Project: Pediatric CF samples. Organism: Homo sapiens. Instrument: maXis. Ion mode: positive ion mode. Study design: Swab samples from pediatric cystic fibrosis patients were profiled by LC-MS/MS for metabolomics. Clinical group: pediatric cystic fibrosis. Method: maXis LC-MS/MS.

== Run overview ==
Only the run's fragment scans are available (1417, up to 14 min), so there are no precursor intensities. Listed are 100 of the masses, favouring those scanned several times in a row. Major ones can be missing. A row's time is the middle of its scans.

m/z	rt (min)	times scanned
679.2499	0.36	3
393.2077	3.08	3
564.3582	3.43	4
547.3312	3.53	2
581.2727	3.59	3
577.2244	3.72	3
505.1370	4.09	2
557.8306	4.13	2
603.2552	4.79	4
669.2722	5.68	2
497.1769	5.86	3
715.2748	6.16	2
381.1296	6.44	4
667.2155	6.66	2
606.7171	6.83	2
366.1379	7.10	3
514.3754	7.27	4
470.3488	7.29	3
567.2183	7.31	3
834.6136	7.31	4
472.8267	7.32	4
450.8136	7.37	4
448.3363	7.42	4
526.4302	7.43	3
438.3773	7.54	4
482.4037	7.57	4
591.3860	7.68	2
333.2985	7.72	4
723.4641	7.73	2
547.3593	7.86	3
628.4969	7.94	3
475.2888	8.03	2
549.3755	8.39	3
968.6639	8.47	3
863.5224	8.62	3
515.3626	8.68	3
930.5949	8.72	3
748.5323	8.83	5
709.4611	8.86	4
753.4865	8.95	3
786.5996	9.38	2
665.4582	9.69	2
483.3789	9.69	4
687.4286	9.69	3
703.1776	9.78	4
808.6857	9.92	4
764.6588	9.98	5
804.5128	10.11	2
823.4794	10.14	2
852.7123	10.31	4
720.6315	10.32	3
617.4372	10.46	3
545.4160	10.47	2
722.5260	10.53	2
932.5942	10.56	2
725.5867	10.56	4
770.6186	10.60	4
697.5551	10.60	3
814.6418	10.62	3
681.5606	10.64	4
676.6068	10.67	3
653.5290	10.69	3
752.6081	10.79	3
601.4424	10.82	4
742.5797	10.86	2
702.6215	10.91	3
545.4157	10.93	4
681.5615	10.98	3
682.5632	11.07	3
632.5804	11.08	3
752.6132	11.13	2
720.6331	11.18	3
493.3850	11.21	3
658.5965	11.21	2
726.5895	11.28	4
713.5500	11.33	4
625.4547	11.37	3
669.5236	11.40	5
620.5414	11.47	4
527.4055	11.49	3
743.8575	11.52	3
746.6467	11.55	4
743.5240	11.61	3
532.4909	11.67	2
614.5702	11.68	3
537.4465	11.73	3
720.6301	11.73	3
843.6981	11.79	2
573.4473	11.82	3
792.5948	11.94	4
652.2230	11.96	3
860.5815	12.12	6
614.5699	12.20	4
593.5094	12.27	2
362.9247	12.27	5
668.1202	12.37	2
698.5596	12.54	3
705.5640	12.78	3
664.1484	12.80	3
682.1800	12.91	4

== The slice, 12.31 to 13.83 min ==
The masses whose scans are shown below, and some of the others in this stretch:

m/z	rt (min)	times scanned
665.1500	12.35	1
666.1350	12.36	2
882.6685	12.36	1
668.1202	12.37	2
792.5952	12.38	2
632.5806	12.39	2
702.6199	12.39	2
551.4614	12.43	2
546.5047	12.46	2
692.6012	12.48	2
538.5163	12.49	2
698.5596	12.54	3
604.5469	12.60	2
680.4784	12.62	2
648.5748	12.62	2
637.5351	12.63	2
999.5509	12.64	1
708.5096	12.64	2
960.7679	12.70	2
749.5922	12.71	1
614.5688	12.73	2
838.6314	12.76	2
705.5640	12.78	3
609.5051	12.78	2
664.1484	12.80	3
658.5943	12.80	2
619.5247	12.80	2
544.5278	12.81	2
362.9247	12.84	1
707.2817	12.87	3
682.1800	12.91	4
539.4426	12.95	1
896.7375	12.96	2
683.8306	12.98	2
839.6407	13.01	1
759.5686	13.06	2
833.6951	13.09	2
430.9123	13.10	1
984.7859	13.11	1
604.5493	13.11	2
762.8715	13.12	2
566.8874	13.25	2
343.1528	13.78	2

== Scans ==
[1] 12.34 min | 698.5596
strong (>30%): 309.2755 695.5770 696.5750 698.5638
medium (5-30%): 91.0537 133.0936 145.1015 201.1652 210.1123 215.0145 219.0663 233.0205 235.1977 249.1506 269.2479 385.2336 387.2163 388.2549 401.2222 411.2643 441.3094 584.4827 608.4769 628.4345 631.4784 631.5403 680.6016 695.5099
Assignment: Low-mass fragments fit 145.1015 C11H13+, 91.0537 C7H7+. Formula: undetermined. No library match.

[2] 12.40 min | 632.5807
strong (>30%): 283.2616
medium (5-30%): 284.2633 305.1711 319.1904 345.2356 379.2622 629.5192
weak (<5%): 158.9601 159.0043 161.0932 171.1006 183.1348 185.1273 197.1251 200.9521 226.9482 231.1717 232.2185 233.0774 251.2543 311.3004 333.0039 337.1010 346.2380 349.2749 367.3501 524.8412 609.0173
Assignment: Tentatively CCCCCCCCCCCCCCCC(=O)OCCOCCOCCOCCOCCCCCCCCCCCCC or a related isomer (C37H74O6, [M+NH4]+). Estimated probability 0.51. Likely class: Fatty Acyls. A better scan would help confirm this.
Assigned peaks:
  283.2616: C18H35O2+
Chance of each structure for C37H74O6 [M+NH4]+:
  CCCCCCCCCCCCCCCC(=O)OCCOCCOCCOCCOCCCCCCCCCCCCC 36%
  not listed 64%

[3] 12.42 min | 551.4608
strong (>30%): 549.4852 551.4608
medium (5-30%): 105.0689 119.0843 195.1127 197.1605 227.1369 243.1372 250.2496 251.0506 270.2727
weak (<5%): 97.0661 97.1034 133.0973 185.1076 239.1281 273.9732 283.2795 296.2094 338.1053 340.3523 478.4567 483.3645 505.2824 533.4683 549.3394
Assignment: Ion formula probably C32H64NaO5+. Another ion of the same compound would help confirm this.

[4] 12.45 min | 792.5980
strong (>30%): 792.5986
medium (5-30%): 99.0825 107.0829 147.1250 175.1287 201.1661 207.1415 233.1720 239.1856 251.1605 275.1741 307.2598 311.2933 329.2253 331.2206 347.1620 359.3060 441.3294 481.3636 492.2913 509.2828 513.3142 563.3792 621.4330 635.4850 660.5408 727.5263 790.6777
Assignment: Ion formula probably C44H83NNaO9+. Another ion of the same compound would help confirm this.

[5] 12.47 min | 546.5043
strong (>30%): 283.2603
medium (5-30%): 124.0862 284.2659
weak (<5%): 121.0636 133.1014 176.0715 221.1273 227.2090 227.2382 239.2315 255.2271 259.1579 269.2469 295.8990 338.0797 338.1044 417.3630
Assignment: Ion formula probably C32H68NO5+. A better scan would help confirm this. Some main peaks are unassigned, so the spectrum may be mixed.

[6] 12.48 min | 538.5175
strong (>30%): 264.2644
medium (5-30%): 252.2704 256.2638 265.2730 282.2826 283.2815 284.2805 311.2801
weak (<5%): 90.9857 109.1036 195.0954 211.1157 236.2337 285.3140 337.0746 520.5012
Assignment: Composition C34H68NO3+; not identified further. A better scan would help confirm this. Some main peaks are unassigned, so the spectrum may be mixed.

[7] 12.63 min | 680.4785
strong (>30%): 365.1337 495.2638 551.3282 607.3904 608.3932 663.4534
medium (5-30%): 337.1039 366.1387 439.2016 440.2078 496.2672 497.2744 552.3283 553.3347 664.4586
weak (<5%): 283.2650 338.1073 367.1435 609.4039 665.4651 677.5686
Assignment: Likely Tris(2,4-di-tert-butylphenyl)phosphate, CC(C)(C)c1ccc(OP(=O)(Oc2ccc(C(C)(C)C)cc2C(C)(C)C)Oc2ccc(C(C)(C)C)cc2C(C)(C)C)c(C(C)(C)C)c1 (C42H63O4P, [M+NH4]+). Estimated probability 0.79. Likely class: Organic phosphoric acids and derivatives.
Assigned peaks:
  439.2016: C26H32O4P+
  495.2638: C30H40O4P+
  551.3282: C34H48O4P+
  607.3904: C38H56O4P+
  609.4039: C38H58O4P+
  663.4534: C42H64O4P+
Chance of each structure for C42H63O4P [M+NH4]+:
  Tris(2,4-di-tert-butylphenyl)phosphate, CC(C)(C)c1ccc(OP(=O)(Oc2ccc(C(C)(C)C)cc2C(C)(C)C)Oc2ccc(C(C)(C)C)cc2C(C)(C)C)c(C(C)(C)C)c1 79%
  not listed 21%

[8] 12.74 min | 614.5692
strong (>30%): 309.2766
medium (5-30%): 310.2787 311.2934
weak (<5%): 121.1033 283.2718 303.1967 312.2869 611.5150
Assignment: C37H76NO5+; most likely C37H72O5 as [M+NH4]+. No structure assigned. Estimated probability 0.82.
Assigned peaks:
  309.2766: C20H37O2+
  311.2934: C20H39O2+

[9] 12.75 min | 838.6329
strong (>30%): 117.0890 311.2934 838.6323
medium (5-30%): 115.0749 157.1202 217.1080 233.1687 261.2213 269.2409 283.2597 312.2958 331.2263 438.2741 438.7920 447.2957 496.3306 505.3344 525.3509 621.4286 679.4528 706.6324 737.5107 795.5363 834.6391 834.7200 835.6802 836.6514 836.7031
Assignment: Ion formula probably C46H89NNaO10+. Another ion of the same compound would help confirm this.

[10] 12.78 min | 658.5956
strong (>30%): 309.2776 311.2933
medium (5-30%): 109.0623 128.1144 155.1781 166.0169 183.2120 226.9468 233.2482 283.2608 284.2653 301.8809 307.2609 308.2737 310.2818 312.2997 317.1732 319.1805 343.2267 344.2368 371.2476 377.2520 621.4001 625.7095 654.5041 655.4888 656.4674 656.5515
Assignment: Ranked ion formulas (unconfirmed): C39H80NO6+, score 0.71. If right, neutral C39H76O6, [M+NH4]+. Assuming C39H80NO6+: assigned product ions: 311.2933 C20H39O2+, 309.2776 C20H37O2+, 307.2609 C20H35O2+, 155.1781 C11H23+. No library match.

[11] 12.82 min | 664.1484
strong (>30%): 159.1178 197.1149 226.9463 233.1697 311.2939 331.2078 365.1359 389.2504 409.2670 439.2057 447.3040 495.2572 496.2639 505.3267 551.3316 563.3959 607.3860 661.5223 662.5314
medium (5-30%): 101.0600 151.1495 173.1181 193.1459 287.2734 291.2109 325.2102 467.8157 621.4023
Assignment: Low-mass fragments fit 101.0600 C5H9O2+. Formula: undetermined. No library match.

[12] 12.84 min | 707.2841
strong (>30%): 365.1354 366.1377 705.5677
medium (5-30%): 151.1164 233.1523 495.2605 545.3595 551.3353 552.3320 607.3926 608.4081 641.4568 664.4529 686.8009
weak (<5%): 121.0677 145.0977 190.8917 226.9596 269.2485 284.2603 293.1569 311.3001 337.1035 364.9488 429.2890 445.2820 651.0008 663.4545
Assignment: Ion formula probably C40H44NaO10+. A better scan would help confirm this. Estimated probability 0.77.
Assigned peaks:
  233.1523: C15H21O2+
  337.1035: C18H18NaO5+

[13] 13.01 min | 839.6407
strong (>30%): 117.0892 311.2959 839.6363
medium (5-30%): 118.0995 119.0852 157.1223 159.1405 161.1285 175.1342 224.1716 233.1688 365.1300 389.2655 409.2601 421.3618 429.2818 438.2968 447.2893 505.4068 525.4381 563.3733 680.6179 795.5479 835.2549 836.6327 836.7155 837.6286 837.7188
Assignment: Low-mass fragments fit 157.1223 C9H17O2+, 119.0852 C9H11+. Formula: undetermined. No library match.

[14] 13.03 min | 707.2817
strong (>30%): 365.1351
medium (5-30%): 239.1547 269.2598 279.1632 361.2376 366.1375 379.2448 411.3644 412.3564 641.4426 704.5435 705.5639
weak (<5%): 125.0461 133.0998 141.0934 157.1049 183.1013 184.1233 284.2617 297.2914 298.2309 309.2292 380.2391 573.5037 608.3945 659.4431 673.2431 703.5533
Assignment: Ion formula probably C40H44NaO10+. Estimated probability 0.60.
Assigned peaks:
  183.1013: C10H15O3+
  361.2376: C22H33O4+
  365.1351: C20H22NaO5+

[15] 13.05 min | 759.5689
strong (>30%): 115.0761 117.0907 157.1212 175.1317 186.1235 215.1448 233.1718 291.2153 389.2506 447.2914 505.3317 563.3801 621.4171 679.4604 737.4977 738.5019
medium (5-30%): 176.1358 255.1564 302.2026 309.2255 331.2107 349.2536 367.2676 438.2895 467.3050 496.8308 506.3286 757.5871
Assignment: Low-mass fragments fit 117.0907 C6H13O2+. Formula: undetermined. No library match.

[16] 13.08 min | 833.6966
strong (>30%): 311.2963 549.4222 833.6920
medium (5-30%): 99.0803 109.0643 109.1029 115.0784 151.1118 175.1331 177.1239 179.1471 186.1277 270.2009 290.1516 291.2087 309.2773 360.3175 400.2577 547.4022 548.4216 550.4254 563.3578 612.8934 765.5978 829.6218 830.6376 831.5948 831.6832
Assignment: Low-mass fragments fit 151.1118 C10H15O+, 99.0803 C6H11O+. Formula: undetermined. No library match.

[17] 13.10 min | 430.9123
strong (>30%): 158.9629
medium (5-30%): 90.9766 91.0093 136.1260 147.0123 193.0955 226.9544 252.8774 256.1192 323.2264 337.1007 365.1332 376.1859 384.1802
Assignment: Reads as salt cluster ion. Estimated probability 0.80.

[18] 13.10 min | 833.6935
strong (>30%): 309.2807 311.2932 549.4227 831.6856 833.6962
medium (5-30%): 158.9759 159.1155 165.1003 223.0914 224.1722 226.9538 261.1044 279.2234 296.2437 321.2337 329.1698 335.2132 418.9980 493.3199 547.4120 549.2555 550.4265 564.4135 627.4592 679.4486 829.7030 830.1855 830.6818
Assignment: Low-mass fragments fit 159.1155 C12H15+. Formula: undetermined. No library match.

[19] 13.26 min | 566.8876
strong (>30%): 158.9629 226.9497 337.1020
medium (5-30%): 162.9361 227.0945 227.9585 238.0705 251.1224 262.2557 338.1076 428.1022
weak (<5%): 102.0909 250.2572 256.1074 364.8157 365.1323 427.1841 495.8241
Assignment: Reads as salt cluster ion. A better scan would help confirm this. Estimated probability 0.73.

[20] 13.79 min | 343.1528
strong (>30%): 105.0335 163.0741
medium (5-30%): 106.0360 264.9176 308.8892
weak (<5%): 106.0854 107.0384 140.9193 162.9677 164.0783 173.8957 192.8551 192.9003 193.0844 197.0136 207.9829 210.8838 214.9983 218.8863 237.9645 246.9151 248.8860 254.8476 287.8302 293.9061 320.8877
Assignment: Likely Di(propylene glycol) dibenzoate, CC(COCC(C)OC(=O)c1ccccc1)OC(=O)c1ccccc1 or a close isomer (C20H22O5, [M+H]+). Estimated probability 0.87. Likely class: Benzene and substituted derivatives.
Assigned peaks:
  105.0335: C7H5O+
  163.0741: C10H11O2+
Chance of each structure for C20H22O5 [M+H]+:
  Di(propylene glycol) dibenzoate, CC(COCC(C)OC(=O)c1ccccc1)OC(=O)c1ccccc1 29%
  2-(2-benzoyloxypropoxy)propyl benzoate, CC(COC(=O)c1ccccc1)OCC(C)OC(=O)c1ccccc1 15%
  3-(3-benzoyloxypropoxy)propyl benzoate, O=C(OCCCOCCCOC(=O)c1ccccc1)c1ccccc1 11%
  2-(1-benzoyloxypropan-2-yloxy)propyl benzoate, CC(COC(=O)c1ccccc1)OC(C)COC(=O)c1ccccc1 6%
  not listed 39%

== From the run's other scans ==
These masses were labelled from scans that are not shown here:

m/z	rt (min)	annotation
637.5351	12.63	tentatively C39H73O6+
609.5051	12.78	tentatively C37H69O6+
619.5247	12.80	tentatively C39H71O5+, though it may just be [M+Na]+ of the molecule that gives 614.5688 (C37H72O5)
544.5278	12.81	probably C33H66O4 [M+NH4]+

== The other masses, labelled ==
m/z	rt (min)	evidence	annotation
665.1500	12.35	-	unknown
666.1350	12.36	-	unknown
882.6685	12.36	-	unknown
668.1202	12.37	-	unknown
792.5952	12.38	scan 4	tentatively C44H83NNaO9+
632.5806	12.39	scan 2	tentatively CCCCCCCCCCCCCCCC(=O)OCCOCCOCCOCCOCCCCCCCCCCCCC or an isomer, C37H74O6 [M+NH4]+, usually a lab contaminant
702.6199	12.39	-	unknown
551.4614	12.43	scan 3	tentatively C32H64NaO5+
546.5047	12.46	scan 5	tentatively C32H68NO5+ (the spectrum may be mixed)
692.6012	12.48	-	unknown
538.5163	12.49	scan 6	probably C34H68NO3+ (the spectrum may be mixed)
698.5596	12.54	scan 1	unknown
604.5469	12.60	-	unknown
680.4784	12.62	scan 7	likely Tris(2,4-di-tert-butylphenyl)phosphate, C42H63O4P [M+NH4]+, usually a lab contaminant
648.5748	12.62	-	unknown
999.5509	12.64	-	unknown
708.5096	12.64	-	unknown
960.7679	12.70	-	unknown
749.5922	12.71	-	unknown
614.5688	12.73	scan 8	probably C37H72O5 [M+NH4]+
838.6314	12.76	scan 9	tentatively C46H89NNaO10+
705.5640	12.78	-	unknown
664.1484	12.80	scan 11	unknown
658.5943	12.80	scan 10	unknown
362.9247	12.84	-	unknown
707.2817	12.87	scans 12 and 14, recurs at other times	tentatively C40H44NaO10+ (perhaps background, or a peak's tail)
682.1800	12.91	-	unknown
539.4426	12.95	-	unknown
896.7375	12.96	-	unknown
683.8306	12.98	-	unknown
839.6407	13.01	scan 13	unknown
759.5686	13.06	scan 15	unknown
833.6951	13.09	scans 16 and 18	unknown
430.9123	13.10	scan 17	probably a salt cluster ion
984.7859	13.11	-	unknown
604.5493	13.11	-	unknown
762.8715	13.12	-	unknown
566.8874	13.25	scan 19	probably a salt cluster ion
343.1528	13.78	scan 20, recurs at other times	likely Di(propylene glycol) dibenzoate or an isomer, C20H22O5 [M+H]+, usually a lab contaminant (perhaps background, or a peak's tail)